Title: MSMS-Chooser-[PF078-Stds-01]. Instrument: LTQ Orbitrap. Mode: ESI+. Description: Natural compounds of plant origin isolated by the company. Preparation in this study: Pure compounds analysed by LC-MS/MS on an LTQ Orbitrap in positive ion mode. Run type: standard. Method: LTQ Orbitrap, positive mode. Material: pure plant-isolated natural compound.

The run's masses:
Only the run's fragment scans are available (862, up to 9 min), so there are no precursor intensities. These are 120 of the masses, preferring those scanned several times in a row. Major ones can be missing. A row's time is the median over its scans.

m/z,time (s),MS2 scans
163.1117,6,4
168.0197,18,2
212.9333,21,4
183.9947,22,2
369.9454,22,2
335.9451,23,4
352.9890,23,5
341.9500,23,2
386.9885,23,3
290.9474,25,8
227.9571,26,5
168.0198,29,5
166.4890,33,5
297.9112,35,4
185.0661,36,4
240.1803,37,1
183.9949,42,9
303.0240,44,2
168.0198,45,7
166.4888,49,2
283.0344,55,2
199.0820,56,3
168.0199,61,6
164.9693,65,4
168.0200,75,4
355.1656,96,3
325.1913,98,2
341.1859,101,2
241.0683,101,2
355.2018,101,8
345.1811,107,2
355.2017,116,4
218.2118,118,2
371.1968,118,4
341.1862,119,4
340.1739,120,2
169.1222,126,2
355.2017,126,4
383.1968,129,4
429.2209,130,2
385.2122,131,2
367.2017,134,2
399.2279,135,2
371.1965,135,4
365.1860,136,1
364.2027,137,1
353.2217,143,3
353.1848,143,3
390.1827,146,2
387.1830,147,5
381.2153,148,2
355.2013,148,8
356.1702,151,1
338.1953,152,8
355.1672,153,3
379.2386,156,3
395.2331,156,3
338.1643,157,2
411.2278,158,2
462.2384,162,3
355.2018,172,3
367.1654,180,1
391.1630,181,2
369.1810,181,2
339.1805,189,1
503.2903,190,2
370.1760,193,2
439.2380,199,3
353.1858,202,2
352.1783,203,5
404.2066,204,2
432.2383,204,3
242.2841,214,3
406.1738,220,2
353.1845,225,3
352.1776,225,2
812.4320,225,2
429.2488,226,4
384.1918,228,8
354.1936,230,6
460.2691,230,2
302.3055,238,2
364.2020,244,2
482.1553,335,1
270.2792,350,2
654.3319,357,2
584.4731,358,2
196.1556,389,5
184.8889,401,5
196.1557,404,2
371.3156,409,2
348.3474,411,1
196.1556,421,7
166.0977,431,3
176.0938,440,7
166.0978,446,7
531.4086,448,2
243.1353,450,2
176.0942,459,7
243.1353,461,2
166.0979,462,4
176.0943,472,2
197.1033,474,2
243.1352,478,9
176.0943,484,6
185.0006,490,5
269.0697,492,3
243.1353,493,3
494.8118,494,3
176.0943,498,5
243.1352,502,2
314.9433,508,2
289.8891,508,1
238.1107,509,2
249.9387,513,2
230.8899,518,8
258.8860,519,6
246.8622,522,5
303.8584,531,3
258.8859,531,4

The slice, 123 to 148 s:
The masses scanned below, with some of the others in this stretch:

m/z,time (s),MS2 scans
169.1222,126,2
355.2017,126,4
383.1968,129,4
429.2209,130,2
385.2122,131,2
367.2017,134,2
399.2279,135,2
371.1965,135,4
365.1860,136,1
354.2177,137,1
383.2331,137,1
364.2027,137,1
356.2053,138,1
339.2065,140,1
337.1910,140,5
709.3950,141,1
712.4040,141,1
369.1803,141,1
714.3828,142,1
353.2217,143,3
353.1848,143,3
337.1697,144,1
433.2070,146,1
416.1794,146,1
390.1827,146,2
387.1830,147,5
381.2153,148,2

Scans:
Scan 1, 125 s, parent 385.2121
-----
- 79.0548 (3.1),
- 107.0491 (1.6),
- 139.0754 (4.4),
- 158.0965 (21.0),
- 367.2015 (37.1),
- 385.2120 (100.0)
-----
The ion is C22H29N2O4+. Confidence 0.93.
Fragment ions: 385.2120 C22H29N2O4+ precursor; 367.2015 C22H27N2O3+ (H2O lost); 158.0965 C11H12N+; 139.0754 C8H11O2+; 107.0491 C7H7O+; 79.0548 C6H7+

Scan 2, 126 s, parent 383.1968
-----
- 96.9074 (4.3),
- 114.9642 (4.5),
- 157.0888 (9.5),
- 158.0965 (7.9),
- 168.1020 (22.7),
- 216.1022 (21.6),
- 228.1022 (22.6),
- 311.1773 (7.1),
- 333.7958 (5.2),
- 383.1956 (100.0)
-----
Ion C22H27N2O4+, likely [M+H]+ of C22H26N2O4; structure open. Confidence 0.74.
Fragment ions: 383.1956 C22H27N2O4+ precursor; 311.1773 C19H23N2O2+ (C3H4O2 lost); 228.1022 C14H14NO2+; 216.1022 C13H14NO2+; 168.1020 C9H14NO2+; 158.0965 C11H12N+; 157.0888 C11H11N+•
Possible structures for C22H26N2O4 [M+H]+ (probability): 2-[5-(4-amino-2-propoxyphenoxy)pentyl]isoindole-1,3-dione, CCCOc1cc(N)ccc1OCCCCCN1C(=O)c2ccccc2C1=O 0.16; other 0.84

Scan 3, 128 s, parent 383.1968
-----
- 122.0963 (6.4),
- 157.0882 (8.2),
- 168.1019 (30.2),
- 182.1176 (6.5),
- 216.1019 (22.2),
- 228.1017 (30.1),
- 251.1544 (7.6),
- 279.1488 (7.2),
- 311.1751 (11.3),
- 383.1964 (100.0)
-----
Ion C22H27N2O4+, likely [M+H]+ of C22H26N2O4; structure open. Confidence 0.81.
Fragment ions: 383.1964 C22H27N2O4+ precursor; 311.1751 C19H23N2O2+ (C3H4O2 lost); 279.1488 C18H19N2O+; 251.1544 C17H19N2+; 228.1017 C14H14NO2+; 216.1019 C13H14NO2+; 182.1176 C10H16NO2+; 168.1019 C9H14NO2+; 157.0882 C11H11N+•; 122.0963 C8H12N+

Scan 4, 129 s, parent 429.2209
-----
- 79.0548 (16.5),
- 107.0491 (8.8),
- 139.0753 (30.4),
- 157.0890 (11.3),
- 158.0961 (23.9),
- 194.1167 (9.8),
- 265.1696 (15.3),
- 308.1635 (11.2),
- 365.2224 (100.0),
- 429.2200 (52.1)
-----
Low-mass fragments fit 158.0961 C11H12N+, 79.0548 C6H7+. Ranked ion formulas (unconfirmed): C24H33N2O3S+ 0.22.

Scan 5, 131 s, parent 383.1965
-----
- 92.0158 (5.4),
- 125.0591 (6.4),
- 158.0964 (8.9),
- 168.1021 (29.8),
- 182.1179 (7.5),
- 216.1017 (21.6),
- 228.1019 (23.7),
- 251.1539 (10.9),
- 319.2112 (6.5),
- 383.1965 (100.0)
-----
Ion C22H27N2O4+, likely [M+H]+ of C22H26N2O4; structure open. Confidence 0.92.
Fragment ions: 383.1965 C22H27N2O4+ precursor; 251.1539 C17H19N2+; 228.1019 C14H14NO2+; 216.1017 C13H14NO2+; 182.1179 C10H16NO2+; 168.1021 C9H14NO2+; 158.0964 C11H12N+; 125.0591 C7H9O2+

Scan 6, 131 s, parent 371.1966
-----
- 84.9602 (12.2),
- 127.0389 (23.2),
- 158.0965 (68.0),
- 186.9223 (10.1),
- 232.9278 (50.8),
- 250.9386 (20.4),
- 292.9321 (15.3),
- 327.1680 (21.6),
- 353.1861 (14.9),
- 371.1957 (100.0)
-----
Ion C21H27N2O4+, likely [M+H]+ of C21H26N2O4; structure open.

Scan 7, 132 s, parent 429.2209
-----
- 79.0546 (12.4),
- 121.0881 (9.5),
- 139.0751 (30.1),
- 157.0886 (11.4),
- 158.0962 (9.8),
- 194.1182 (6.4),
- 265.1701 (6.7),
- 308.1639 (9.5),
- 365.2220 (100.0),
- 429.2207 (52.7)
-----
Low-mass fragments fit 158.0962 C11H12N+, 79.0546 C6H7+. Ranked ion formulas (unconfirmed): C24H33N2O3S+ 0.33.

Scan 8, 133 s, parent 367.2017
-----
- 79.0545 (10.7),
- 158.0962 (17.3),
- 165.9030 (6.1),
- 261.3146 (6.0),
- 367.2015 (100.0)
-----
Ion C22H27N2O3+, likely [M+H]+ of C22H26N2O3; structure open. Confidence 0.76.
Fragment ions: 367.2015 C22H27N2O3+ precursor; 158.0962 C11H12N+; 79.0545 C6H7+
Possible structures for C22H26N2O3 [M+H]+ (probability): COC(=O)C1=COC(C)C2CN3CCc4c([nH]c5cc(C)ccc45)C3CC12 0.09; COC(=O)C1=COC(C)C2CN3CCc4c([nH]c5ccc(C)cc45)C3CC12 0.04; COC(=O)C1=CN2CCc3c([nH]c4c(C)cccc34)C2C2C1CC(O)C2C 0.04; other 0.83

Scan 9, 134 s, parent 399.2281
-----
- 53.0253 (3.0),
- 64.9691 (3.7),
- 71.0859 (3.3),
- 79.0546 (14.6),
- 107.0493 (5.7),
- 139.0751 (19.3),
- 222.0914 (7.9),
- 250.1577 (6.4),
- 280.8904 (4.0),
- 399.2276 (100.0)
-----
Tentative composition C23H31N2O4+. Confidence 0.60.
Fragment ions: 399.2276 C23H31N2O4+ precursor; 250.1577 C18H20N+; 222.0914 C15H12NO+; 139.0751 C8H11O2+; 107.0493 C7H7O+; 79.0546 C6H7+; 71.0859 C5H11+
Possible structures for C23H30N2O4 [M+H]+ (probability): COc1cc(C(=O)N2CCN(CCCc3ccccc3)CC2)cc(OC)c1OC 0.16; CCc1ccc(CN2CCN(C(=O)c3cc(OC)c(OC)c(OC)c3)CC2)cc1 0.04; other 0.80

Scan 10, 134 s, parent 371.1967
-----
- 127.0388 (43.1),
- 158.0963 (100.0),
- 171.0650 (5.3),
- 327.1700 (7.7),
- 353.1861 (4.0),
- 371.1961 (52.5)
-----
Ion C21H27N2O4+, likely [M+H]+ of C21H26N2O4; structure open. Confidence 0.98.
Fragment ions: 371.1961 C21H27N2O4+ precursor; 353.1861 C21H25N2O3+ (H2O lost); 327.1700 C19H23N2O3+ (C2H4O lost); 171.0650 C8H11O4+; 158.0963 C11H12N+; 127.0388 C6H7O3+

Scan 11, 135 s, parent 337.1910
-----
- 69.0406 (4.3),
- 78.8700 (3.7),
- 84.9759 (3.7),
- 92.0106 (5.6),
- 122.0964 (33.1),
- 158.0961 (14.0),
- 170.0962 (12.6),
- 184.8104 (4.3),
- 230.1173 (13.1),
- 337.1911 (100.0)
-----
The ion is C21H25N2O2+. Confidence 1.00.
Fragment ions: 337.1911 C21H25N2O2+ precursor; 230.1173 C14H16NO2+; 170.0962 C12H12N+; 158.0961 C11H12N+; 122.0964 C8H12N+

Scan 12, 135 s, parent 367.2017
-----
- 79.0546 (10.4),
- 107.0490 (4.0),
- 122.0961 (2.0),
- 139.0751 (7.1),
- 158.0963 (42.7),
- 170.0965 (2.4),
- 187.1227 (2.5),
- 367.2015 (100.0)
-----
Ion C22H27N2O3+, likely [M+H]+ of C22H26N2O3; structure open. Confidence 0.94.
Fragment ions: 367.2015 C22H27N2O3+ precursor; 187.1227 C12H15N2+; 170.0965 C12H12N+; 158.0963 C11H12N+; 139.0751 C8H11O2+; 122.0961 C8H12N+; 107.0490 C7H7O+; 79.0546 C6H7+

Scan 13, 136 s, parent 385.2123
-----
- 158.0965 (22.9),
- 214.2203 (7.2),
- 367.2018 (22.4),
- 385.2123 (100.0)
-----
The ion is C22H29N2O4+. Confidence 0.97.
Fragment ions: 385.2123 C22H29N2O4+ precursor; 367.2018 C22H27N2O3+ (H2O lost); 158.0965 C11H12N+

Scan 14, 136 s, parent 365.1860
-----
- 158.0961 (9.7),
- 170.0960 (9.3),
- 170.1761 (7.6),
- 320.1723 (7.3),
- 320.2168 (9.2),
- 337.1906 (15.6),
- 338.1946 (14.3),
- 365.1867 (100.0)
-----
Tentative composition C22H25N2O3+.

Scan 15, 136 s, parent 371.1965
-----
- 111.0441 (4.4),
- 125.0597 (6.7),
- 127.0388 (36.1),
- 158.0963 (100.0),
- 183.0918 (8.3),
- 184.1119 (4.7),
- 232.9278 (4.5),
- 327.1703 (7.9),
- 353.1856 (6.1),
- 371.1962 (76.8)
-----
Ion C21H27N2O4+, likely [M+H]+ of C21H26N2O4; structure open. Confidence 0.98.
Fragment ions: 371.1962 C21H27N2O4+ precursor; 353.1856 C21H25N2O3+ (H2O lost); 327.1703 C19H23N2O3+ (C2H4O lost); 184.1119 C13H14N+; 183.0918 C12H11N2+; 158.0963 C11H12N+; 127.0388 C6H7O3+; 125.0597 C7H9O2+; 111.0441 C6H7O2+

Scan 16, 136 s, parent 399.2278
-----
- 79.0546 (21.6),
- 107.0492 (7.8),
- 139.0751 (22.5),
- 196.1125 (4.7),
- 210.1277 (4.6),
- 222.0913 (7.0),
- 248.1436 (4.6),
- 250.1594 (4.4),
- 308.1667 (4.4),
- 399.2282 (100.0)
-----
Tentative composition C23H31N2O4+. Confidence 0.59.
Fragment ions: 399.2282 C23H31N2O4+ precursor; 250.1594 C18H20N+; 248.1436 C18H18N+; 222.0913 C15H12NO+; 210.1277 C15H16N+; 196.1125 C14H14N+; 139.0751 C8H11O2+; 107.0492 C7H7O+; 79.0546 C6H7+
Possible structures for C23H30N2O4 [M+H]+ (probability): COc1cc(C(=O)N2CCN(CCCc3ccccc3)CC2)cc(OC)c1OC 0.17; COC(=O)C1=CCCCC1NCCc1cn(C(=O)OC(C)(C)C)c2ccccc12 0.05; CCc1ccc(CN2CCN(C(=O)c3cc(OC)c(OC)c(OC)c3)CC2)cc1 0.03; other 0.75

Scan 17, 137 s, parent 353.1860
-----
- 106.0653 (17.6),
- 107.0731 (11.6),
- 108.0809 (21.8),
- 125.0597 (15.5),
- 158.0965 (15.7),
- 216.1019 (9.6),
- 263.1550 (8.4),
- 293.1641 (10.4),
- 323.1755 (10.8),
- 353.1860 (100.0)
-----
Ion C21H25N2O3+, likely [M+H]+ of C21H24N2O3; structure open. Confidence 0.98.
Fragment ions: 353.1860 C21H25N2O3+ precursor; 323.1755 C20H23N2O2+ (CH2O lost); 293.1641 C19H21N2O+ (C2H4O2 lost); 263.1550 C18H19N2+ (C3H6O3 lost); 216.1019 C13H14NO2+; 158.0965 C11H12N+; 125.0597 C7H9O2+; 108.0809 C7H10N+; 107.0731 C7H9N+•; 106.0653 C7H8N+

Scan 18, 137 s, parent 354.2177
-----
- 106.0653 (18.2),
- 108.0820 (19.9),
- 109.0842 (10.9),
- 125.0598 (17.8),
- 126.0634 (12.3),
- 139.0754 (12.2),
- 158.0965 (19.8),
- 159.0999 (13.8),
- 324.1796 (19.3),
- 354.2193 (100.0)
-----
Ion C21H28N3O2+, likely [M+H]+ of C21H27N3O2; structure open. Confidence 0.85.
Fragment ions: 354.2193 C21H28N3O2+ precursor; 158.0965 C11H12N+; 139.0754 C8H11O2+; 125.0598 C7H9O2+; 106.0653 C7H8N+

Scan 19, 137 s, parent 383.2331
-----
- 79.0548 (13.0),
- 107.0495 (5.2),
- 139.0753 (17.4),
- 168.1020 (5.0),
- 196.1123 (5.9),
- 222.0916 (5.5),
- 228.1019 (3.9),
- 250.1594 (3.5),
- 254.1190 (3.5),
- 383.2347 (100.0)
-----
Ranked ion formulas (unconfirmed): C23H31N2O3+ 0.66. Top candidate: [M+H]+ of C23H30N2O3. Under C23H31N2O3+: assigned product ions: 254.1190 C16H16NO2+, 250.1594 C18H20N+, 228.1019 C14H14NO2+, 222.0916 C15H12NO+, 196.1123 C14H14N+, 168.1020 C9H14NO2+, 139.0753 C8H11O2+, 107.0495 C7H7O+, 79.0548 C6H7+.

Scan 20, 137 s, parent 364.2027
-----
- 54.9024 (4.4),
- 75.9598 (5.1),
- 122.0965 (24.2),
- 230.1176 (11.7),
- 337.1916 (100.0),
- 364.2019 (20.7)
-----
Tentative composition C22H26N3O2+. Confidence 0.79.
Fragment ions: 364.2019 C22H26N3O2+ precursor; 337.1916 C21H25N2O2+ (HCN lost); 230.1176 C14H16NO2+; 122.0965 C8H12N+

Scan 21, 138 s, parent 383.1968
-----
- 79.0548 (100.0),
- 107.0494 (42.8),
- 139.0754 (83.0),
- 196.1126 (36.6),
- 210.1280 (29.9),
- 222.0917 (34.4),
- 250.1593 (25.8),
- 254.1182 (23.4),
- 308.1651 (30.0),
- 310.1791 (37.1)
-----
Ion C22H27N2O4+, likely [M+H]+ of C22H26N2O4; structure open. Confidence 0.78.
Fragment ions: 310.1791 C20H24NO2+ (C2H3NO2 lost); 308.1651 C20H22NO2+ (C2H5NO2 lost); 254.1182 C16H16NO2+; 250.1593 C18H20N+; 222.0917 C15H12NO+; 210.1280 C15H16N+; 196.1126 C14H14N+; 139.0754 C8H11O2+; 107.0494 C7H7O+; 79.0548 C6H7+
Possible structures for C22H26N2O4 [M+H]+ (probability): 2-phenoxy-N-[2-[(2-phenoxyacetyl)amino]cyclohexyl]acetamide, O=C(COc1ccccc1)NC1CCCCC1NC(=O)COc1ccccc1 0.21; COCC(=O)N1C(CO)C(c2ccccc2)C12CN(Cc1ccccc1O)C2 (in silico) 0.07; other 0.72

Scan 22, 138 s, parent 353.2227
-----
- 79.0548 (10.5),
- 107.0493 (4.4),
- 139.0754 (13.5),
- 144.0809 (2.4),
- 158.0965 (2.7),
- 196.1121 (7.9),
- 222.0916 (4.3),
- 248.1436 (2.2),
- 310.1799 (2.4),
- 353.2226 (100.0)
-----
Tentative composition C22H29N2O2+. Confidence 0.81.
Fragment ions: 353.2226 C22H29N2O2+ precursor; 310.1799 C20H24NO2+ (C2H5N lost); 248.1436 C18H18N+; 222.0916 C15H12NO+; 196.1121 C14H14N+; 158.0965 C11H12N+; 144.0809 C10H10N+; 139.0754 C8H11O2+; 107.0493 C7H7O+; 79.0548 C6H7+

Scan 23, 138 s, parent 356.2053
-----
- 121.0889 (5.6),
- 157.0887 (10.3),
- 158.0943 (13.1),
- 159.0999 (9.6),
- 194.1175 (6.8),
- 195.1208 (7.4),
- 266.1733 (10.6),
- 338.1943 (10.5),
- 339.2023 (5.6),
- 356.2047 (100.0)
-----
Neutral losses: H2O to 338.1943. Ranked ion formulas (unconfirmed): C18H30NO6+ 0.76. Under C18H30NO6+: assigned product ions: 338.1943 C18H28NO5+, 266.1733 C15H24NO3+, 194.1175 C11H16NO2+.

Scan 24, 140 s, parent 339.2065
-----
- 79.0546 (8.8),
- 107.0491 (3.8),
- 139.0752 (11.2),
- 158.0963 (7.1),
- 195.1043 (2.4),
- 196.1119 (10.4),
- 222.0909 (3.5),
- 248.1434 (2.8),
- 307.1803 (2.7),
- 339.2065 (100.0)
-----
Ion C21H27N2O2+, likely [M+H]+ of C21H26N2O2; structure open. Confidence 0.98.
Fragment ions: 339.2065 C21H27N2O2+ precursor; 307.1803 C20H23N2O+ (CH4O lost); 248.1434 C18H18N+ (C3H9NO2 lost); 222.0909 C15H12NO+; 196.1119 C14H14N+; 195.1043 C14H13N+•; 158.0963 C11H12N+; 139.0752 C8H11O2+; 107.0491 C7H7O+; 79.0546 C6H7+
Possible structures for C21H26N2O2 [M+H]+ (probability): Talcarpine, CC1OCC2C(CC3c4c(c5ccccc5n4C)CC2N3C)C1C=O 0.05; CC=C1CN(C)C2Cc3c([nH]c4ccccc34)CCC1C2C(=O)OC (in silico) 0.05; other 0.90

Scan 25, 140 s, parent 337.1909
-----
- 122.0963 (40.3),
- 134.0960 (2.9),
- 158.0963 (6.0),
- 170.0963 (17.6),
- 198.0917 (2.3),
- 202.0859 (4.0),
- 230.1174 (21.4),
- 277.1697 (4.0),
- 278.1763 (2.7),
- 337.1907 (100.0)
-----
Tentative composition C21H25N2O2+. Confidence 0.51.
Fragment ions: 337.1907 C21H25N2O2+ precursor; 277.1697 C19H21N2+ (C2H4O2 lost); 230.1174 C14H16NO2+; 202.0859 C12H12NO2+; 198.0917 C13H12NO+; 170.0963 C12H12N+; 158.0963 C11H12N+; 134.0960 C9H12N+; 122.0963 C8H12N+

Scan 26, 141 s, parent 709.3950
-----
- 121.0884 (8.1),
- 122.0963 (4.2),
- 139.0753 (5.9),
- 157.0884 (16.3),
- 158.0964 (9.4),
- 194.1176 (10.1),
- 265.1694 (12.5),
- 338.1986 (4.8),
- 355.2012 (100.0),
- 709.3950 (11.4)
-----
Tentative composition C42H53N4O6+. Confidence 0.71.
Fragment ions: 709.3950 C42H53N4O6+ precursor; 355.2012 C21H27N2O3+; 265.1694 C18H21N2+; 194.1176 C11H16NO2+; 158.0964 C11H12N+; 157.0884 C11H11N+•; 139.0753 C8H11O2+; 122.0963 C8H12N+

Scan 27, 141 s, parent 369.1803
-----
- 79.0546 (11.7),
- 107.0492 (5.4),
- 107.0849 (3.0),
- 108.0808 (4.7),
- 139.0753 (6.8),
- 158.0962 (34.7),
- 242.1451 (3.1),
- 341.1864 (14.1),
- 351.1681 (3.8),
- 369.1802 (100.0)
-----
Ion C21H25N2O4+, likely [M+H]+ of C21H24N2O4; structure open. Confidence 0.91.
Fragment ions: 369.1802 C21H25N2O4+ precursor; 351.1681 C21H23N2O3+ (H2O lost); 341.1864 C20H25N2O3+ (CO lost); 158.0962 C11H12N+; 139.0753 C8H11O2+; 108.0808 C7H10N+; 107.0849 C8H11+; 107.0492 C7H7O+; 79.0546 C6H7+
Possible structures for C21H24N2O4 [M+H]+ (probability): COc1cccc2c1N(C=O)C1CCC34CCCN5CCC21C53OC(=O)C4 0.28; other 0.72

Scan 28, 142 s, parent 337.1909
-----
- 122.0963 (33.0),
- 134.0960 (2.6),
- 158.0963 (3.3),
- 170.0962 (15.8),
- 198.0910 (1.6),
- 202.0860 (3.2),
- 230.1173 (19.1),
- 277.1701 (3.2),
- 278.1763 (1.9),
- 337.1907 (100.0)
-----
Tentative composition C21H25N2O2+. Confidence 0.51.
Fragment ions: 337.1907 C21H25N2O2+ precursor; 277.1701 C19H21N2+ (C2H4O2 lost); 230.1173 C14H16NO2+; 202.0860 C12H12NO2+; 198.0910 C13H12NO+; 170.0962 C12H12N+; 158.0963 C11H12N+; 134.0960 C9H12N+; 122.0963 C8H12N+

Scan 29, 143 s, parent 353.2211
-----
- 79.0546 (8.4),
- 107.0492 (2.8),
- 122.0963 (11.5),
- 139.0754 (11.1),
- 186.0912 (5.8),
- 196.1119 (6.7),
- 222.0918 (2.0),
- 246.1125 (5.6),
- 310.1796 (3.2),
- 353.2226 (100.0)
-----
Tentative composition C22H29N2O2+. Confidence 0.62.
Fragment ions: 353.2226 C22H29N2O2+ precursor; 310.1796 C20H24NO2+ (C2H5N lost); 222.0918 C15H12NO+; 196.1119 C14H14N+; 186.0912 C12H12NO+; 139.0754 C8H11O2+; 122.0963 C8H12N+; 107.0492 C7H7O+; 79.0546 C6H7+

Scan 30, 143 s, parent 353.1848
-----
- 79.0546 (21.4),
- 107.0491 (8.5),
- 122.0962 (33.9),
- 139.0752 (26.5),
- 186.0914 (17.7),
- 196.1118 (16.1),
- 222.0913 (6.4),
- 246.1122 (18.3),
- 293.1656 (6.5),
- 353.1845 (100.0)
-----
Ion C21H25N2O3+, likely [M+H]+ of C21H24N2O3; structure open. A better scan would help confirm this. Confidence 0.77.
Fragment ions: 353.1845 C21H25N2O3+ precursor; 293.1656 C19H21N2O+ (C2H4O2 lost); 246.1122 C14H16NO3+; 222.0913 C15H12NO+; 196.1118 C14H14N+; 186.0914 C12H12NO+; 139.0752 C8H11O2+; 122.0962 C8H12N+; 107.0491 C7H7O+; 79.0546 C6H7+

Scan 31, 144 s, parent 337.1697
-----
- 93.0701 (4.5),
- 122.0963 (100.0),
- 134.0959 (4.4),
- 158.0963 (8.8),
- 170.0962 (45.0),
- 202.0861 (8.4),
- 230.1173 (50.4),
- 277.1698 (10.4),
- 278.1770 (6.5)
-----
Low-mass fragments fit 170.0962 C12H12N+, 158.0963 C11H12N+, 122.0963 C8H12N+. Ranked ion formulas (unconfirmed): C16H25N4O2S+ 0.09.

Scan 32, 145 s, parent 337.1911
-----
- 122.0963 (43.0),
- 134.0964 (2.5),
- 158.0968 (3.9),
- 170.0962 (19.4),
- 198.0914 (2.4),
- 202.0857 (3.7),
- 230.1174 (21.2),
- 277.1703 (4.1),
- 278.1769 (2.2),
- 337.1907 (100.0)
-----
Tentative composition C21H25N2O2+. Confidence 0.51.
Fragment ions: 337.1907 C21H25N2O2+ precursor; 277.1703 C19H21N2+ (C2H4O2 lost); 230.1174 C14H16NO2+; 202.0857 C12H12NO2+; 198.0914 C13H12NO+; 170.0962 C12H12N+; 158.0968 C11H12N+; 134.0964 C9H12N+; 122.0963 C8H12N+

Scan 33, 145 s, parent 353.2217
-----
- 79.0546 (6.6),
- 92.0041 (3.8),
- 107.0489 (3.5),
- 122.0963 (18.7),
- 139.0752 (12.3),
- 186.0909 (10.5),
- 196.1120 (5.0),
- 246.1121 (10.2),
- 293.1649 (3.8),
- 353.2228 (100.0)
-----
Tentative composition C22H29N2O2+. Confidence 0.62.
Fragment ions: 353.2228 C22H29N2O2+ precursor; 293.1649 C19H21N2O+ (C3H8O lost); 196.1120 C14H14N+; 186.0909 C12H12NO+; 139.0752 C8H11O2+; 122.0963 C8H12N+; 107.0489 C7H7O+; 79.0546 C6H7+

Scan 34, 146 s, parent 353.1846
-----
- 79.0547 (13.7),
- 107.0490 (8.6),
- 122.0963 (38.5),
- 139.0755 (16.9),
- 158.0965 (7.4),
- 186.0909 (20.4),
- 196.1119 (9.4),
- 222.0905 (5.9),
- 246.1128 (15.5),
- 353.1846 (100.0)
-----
Ion C21H25N2O3+, likely [M+H]+ of C21H24N2O3; structure open. A better scan would help confirm this. Confidence 0.80.
Fragment ions: 353.1846 C21H25N2O3+ precursor; 246.1128 C14H16NO3+; 222.0905 C15H12NO+; 196.1119 C14H14N+; 186.0909 C12H12NO+; 158.0965 C11H12N+; 139.0755 C8H11O2+; 122.0963 C8H12N+; 107.0490 C7H7O+; 79.0547 C6H7+

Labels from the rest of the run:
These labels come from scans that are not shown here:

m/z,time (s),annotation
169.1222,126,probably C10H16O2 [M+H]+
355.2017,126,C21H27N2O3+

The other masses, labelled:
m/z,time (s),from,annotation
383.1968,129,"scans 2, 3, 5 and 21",probably C22H26N2O4 [M+H]+
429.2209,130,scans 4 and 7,unknown
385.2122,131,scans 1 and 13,C22H29N2O4+
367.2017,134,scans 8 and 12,probably C22H26N2O3 [M+H]+
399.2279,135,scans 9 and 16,tentatively C23H31N2O4+
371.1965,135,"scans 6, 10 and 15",probably C21H26N2O4 [M+H]+
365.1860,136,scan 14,tentatively C22H25N2O3+
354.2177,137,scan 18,probably C21H27N3O2 [M+H]+
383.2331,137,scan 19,unknown
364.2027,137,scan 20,tentatively C22H26N3O2+
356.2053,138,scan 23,unknown
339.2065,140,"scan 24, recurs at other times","probably C21H26N2O2 [M+H]+ (perhaps background, or a peak's tail)"
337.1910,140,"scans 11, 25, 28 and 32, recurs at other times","C21H25N2O2+ (perhaps background, or a peak's tail)"
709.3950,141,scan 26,tentatively C42H53N4O6+
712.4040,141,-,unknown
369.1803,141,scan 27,probably C21H24N2O4 [M+H]+
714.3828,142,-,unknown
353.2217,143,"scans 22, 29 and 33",tentatively C22H29N2O2+
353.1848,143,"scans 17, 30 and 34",probably C21H24N2O3 [M+H]+
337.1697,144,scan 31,unknown
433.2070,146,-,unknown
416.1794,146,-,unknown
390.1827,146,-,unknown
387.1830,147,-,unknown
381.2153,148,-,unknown